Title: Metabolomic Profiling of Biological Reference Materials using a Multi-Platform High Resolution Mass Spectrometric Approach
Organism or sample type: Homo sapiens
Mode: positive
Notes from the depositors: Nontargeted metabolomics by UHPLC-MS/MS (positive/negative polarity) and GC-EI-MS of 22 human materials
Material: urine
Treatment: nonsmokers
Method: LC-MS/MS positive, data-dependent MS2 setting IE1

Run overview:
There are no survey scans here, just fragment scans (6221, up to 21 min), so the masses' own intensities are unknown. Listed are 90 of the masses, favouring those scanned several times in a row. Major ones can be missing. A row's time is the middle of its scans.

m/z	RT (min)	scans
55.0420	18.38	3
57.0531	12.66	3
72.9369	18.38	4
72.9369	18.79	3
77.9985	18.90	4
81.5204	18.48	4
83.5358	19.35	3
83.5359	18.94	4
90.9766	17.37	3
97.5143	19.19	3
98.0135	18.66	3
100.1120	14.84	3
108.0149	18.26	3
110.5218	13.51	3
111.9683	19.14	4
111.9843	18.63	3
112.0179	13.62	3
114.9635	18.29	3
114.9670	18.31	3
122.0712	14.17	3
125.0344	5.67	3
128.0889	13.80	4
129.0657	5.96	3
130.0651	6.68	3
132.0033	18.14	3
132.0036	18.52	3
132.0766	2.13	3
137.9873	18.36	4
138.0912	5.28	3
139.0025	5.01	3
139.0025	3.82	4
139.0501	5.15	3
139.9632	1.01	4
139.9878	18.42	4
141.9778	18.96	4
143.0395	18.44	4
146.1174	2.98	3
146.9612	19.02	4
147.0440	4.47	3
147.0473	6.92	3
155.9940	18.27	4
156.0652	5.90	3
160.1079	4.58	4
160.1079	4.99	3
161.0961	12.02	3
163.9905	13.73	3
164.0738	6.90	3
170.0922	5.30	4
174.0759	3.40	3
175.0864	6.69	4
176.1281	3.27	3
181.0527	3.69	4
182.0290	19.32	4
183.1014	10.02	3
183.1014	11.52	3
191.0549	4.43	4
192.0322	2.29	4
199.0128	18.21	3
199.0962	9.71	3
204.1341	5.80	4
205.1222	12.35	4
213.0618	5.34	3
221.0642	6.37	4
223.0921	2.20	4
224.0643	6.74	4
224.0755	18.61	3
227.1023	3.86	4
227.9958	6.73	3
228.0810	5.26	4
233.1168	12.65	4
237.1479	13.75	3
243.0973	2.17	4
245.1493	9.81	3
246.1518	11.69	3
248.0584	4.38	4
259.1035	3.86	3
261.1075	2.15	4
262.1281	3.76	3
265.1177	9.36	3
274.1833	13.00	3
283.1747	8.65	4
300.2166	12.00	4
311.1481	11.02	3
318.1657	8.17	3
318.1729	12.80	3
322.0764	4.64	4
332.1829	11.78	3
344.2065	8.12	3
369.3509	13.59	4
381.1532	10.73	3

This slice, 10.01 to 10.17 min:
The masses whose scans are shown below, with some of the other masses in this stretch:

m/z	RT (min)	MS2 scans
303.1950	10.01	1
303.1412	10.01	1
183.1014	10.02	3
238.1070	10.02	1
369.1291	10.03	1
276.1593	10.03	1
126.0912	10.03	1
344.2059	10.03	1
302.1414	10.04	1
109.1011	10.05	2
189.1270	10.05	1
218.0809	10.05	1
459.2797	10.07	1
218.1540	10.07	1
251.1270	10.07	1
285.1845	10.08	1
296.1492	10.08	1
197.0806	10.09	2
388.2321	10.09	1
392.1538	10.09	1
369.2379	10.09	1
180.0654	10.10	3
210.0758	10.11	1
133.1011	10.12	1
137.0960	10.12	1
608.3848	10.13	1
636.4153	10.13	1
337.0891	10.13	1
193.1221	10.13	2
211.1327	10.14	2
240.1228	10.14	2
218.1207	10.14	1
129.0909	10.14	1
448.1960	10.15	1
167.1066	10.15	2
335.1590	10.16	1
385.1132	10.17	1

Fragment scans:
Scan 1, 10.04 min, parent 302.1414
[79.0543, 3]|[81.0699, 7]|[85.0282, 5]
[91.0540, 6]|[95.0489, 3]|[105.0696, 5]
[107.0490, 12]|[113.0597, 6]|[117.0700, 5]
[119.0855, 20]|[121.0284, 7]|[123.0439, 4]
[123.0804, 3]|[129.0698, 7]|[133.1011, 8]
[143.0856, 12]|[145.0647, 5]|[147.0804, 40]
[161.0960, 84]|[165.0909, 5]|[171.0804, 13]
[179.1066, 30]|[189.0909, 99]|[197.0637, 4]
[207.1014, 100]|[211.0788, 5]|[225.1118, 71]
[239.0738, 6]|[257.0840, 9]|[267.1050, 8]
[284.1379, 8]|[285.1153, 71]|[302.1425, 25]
Peaks explained: 207.1014 C12H15O3+, 189.0909 C12H13O2+. Likely formula C14H20O4S ([M+NH4]+, ion C14H24NO4S+).

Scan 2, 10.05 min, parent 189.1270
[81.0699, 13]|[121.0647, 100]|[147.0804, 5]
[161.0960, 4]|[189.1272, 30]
Fragments: 147.0804 C10H11O+, 121.0647 C8H9O+, 81.0699 C6H9+. Ion formula C13H17O+; adduct and structure open. Likely class: Phenol ethers.

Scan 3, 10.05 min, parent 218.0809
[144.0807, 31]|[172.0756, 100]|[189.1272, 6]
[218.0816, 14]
Peaks explained: 172.0756 C11H10NO+, 144.0807 C10H10N+. Likely formula C12H11NO3 ([M+H]+, ion C12H12NO3+).

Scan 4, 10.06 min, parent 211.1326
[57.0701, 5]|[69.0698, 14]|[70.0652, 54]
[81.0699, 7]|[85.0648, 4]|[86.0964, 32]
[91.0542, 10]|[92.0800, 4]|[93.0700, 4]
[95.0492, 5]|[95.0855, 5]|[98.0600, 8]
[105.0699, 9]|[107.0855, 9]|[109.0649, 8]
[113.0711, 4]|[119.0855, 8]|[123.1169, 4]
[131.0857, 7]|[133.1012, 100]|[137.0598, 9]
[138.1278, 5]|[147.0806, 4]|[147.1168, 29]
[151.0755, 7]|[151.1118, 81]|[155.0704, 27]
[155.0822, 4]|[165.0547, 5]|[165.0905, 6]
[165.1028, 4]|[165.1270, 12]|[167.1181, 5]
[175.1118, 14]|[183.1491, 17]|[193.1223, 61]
Mass differences fit H2O to 193.1223, C4H8 to 155.0704, C2H4O2 to 151.1118, CH2O2 + H2O to 147.1168. Low-mass fragments fit 155.0704 C8H11O3+, 151.1118 C10H15O+, 147.1168 C11H15+, 133.1012 C10H13+, 86.0964 C5H12N+. Possible markers: 86.0964 (leucine or isoleucine immonium). No confident formula. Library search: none.

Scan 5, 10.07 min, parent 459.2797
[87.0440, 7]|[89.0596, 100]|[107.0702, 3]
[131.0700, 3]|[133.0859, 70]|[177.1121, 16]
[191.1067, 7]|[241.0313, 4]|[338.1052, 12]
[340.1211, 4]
Fragment formulas: 177.1121 C8H17O4+, 133.0859 C6H13O3+, 89.0596 C4H9O2+. [M+H]+ of C20H42O11, probably decaethylene glycol, OCCOCCOCCOCCOCCOCCOCCOCCOCCOCCO. Likely class: Organooxygen compounds.
Candidates for C20H42O11 [M+H]+, with the chance of each:
  90% decaethylene glycol, OCCOCCOCCOCCOCCOCCOCCOCCOCCOCCO
  10% none of these

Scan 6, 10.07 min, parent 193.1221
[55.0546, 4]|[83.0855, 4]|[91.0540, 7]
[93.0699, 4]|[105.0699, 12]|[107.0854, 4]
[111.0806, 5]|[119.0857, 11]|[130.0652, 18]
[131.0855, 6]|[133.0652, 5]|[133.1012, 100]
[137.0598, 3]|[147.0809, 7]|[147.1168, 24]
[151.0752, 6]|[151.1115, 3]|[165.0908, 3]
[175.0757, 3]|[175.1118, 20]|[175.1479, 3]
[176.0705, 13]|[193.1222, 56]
Ion formula C12H17O2+; adduct and structure open.

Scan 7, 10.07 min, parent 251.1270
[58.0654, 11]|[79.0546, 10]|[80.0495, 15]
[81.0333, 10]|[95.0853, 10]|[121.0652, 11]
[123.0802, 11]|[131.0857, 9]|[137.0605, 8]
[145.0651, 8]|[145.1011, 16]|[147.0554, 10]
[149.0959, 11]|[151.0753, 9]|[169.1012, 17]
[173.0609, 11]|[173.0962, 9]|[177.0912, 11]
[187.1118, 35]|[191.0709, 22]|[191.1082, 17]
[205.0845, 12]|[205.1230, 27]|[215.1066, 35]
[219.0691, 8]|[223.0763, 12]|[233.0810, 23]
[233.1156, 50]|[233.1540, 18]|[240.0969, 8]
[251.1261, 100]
Mass differences fit H2O to 233.1156, 2 H2O to 215.1066, C2H6O to 205.0845, CH2O2 + H2O to 187.1118. Assigned ions: 215.1066 C14H15O2+, 187.1118 C13H15O+. Ion formula probably C14H19O4+.

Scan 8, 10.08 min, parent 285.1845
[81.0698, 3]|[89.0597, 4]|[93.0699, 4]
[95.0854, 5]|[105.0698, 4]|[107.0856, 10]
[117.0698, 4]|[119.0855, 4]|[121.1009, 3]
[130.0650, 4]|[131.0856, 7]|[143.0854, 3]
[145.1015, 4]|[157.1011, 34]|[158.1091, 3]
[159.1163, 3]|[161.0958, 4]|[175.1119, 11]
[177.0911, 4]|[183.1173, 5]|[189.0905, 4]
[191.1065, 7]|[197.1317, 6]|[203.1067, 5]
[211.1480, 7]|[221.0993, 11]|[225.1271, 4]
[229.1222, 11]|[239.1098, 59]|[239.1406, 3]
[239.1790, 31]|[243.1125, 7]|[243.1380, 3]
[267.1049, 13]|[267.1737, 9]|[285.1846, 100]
Mass differences fit H2O to 267.1737, CH2O2 to 239.1790, C4H8 to 229.1222. Fragments: 267.1737 C19H23O+, 239.1790 C18H23+, 229.1222 C15H17O2+, 175.1119 C12H15O+, 157.1011 C12H13+, 107.0856 C8H11+. Ion formula C19H25O2+; adduct and structure open.

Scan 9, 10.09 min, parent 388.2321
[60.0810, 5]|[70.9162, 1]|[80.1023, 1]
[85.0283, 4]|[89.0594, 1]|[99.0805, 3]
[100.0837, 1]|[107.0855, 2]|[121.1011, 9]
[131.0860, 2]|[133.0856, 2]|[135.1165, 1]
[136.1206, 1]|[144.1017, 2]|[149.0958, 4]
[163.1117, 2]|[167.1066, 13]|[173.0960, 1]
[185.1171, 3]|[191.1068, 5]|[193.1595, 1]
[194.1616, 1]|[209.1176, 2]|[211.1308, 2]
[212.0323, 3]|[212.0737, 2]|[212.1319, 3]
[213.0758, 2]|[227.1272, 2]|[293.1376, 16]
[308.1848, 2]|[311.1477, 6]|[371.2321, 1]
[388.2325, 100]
A weak lead: CAR 12:2;O3, C19H33NO7, [M+H]+. This scan alone may not settle the call.

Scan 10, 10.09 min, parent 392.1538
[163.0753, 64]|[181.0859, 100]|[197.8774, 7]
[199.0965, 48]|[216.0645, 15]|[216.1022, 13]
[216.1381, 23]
Formula candidates: C16H26NO10+, score 0.48. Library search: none.

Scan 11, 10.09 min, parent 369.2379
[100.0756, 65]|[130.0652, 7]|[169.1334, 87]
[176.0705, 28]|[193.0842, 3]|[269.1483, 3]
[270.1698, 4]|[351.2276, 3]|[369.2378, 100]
Ion formula probably C19H33N2O5+.

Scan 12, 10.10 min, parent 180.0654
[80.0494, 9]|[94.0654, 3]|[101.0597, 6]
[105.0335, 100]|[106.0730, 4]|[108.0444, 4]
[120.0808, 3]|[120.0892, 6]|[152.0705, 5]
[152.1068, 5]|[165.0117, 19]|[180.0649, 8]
Peaks explained: 152.0705 C8H10NO2+, 105.0335 C7H5O+, 80.0494 C5H6N+. Ion formula C9H10NO3+; adduct and structure open. Likely class: Benzene and substituted derivatives. May be an in-source fragment.

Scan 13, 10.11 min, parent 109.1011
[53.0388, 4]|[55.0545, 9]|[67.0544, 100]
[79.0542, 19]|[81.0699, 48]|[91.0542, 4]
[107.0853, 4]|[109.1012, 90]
Assigned ions: 81.0699 C6H9+, 79.0542 C6H7+, 67.0544 C5H7+, 55.0545 C4H7+. Ion formula C8H13+; adduct and structure open.

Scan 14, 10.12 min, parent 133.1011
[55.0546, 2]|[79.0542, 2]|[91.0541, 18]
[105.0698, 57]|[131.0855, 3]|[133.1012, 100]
Fragments: 105.0698 C8H9+, 91.0541 C7H7+, 55.0546 C4H7+. Ion formula C10H13+; adduct and structure open. May be an in-source fragment.

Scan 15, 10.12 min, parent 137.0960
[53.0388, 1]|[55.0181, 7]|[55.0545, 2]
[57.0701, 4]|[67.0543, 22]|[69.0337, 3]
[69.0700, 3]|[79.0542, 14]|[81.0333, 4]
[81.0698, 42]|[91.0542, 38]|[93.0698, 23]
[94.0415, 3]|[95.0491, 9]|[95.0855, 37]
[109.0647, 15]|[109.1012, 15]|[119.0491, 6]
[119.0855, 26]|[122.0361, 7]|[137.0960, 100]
Assigned ions: 91.0542 C7H7+, 81.0698 C6H9+. Ion formula C9H13O+; adduct and structure open.

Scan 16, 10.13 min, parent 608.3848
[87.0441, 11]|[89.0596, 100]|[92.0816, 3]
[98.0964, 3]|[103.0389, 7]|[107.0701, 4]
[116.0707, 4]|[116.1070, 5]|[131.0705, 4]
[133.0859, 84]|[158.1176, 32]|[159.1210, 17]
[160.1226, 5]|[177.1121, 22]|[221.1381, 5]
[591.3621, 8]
Fragment formulas: 177.1121 C8H17O4+, 158.1176 C8H16NO2+, 133.0859 C6H13O3+, 89.0596 C4H9O2+. Ion formula C26H58NO14+; adduct and structure open. Likely class: Organooxygen compounds.

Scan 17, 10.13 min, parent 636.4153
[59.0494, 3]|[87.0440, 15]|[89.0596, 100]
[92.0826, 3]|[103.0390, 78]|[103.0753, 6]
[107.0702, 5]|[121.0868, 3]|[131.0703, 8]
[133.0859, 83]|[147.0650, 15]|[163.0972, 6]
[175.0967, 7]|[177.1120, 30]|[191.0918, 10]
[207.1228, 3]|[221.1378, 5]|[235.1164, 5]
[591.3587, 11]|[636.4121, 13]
Mass differences fit C2H7N to 591.3587. Assigned product ions: 133.0859 C6H13O3+, 103.0390 C4H7O3+, 89.0596 C4H9O2+. Likely formula C28H58O14 ([M+NH4]+, ion C28H62NO14+). Likely class: Organooxygen compounds.
Candidates for C28H58O14 [M+NH4]+, with the chance of each:
  19% CCOCCOCCOCCOCCOCCOCCOCCOCCOCCOCCOCCOCCOCCO
  13% OCCOCCOCCOCCOCCOCCOCCCCOCCOCCOCCOCCOCCOCCO (in silico)
  68% none of these

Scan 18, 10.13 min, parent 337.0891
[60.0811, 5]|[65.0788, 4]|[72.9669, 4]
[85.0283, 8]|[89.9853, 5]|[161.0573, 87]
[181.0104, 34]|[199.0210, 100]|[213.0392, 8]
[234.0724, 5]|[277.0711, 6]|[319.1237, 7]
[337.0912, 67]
Assigned product ions: 199.0210 C6H8NaO6+, 181.0104 C6H6NaO5+, 161.0573 C8H10NaO2+. Likely formula C14H18O8 ([M+Na]+, ion C14H18NaO8+). Likely class: Organooxygen compounds.

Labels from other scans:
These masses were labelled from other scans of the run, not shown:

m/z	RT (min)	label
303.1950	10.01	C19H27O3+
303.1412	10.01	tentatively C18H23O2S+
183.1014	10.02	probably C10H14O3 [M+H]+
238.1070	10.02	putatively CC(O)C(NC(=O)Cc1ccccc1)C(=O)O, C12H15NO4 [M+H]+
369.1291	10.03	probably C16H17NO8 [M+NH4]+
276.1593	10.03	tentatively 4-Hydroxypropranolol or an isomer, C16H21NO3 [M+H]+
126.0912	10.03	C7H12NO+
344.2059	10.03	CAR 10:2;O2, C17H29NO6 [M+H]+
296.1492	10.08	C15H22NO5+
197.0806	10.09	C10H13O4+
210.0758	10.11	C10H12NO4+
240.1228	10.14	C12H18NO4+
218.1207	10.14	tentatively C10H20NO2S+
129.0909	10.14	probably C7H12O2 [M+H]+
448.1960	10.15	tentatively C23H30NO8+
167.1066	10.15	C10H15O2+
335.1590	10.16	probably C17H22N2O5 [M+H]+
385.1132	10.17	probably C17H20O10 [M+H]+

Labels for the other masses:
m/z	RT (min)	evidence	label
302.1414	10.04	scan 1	probably C14H20O4S [M+NH4]+
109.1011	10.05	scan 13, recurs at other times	C8H13+ (perhaps background, or a peak's tail)
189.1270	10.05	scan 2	C13H17O+
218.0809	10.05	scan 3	probably C12H11NO3 [M+H]+
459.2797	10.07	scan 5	likely decaethylene glycol, C20H42O11 [M+H]+, usually a lab contaminant
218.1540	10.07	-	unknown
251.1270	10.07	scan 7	tentatively C14H19O4+
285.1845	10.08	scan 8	C19H25O2+
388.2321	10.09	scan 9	tentatively CAR 12:2;O3, C19H33NO7 [M+H]+
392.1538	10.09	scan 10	unknown
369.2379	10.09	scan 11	tentatively C19H33N2O5+
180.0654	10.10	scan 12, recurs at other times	C9H10NO3+ (perhaps background, or a peak's tail)
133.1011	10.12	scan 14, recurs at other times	C10H13+ (perhaps background, or a peak's tail)
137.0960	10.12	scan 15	C9H13O+
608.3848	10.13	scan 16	C26H58NO14+
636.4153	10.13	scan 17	probably C28H58O14 [M+NH4]+
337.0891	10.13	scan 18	probably C14H18O8 [M+Na]+
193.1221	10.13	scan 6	C12H17O2+
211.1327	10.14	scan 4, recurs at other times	unknown (perhaps background, or a peak's tail)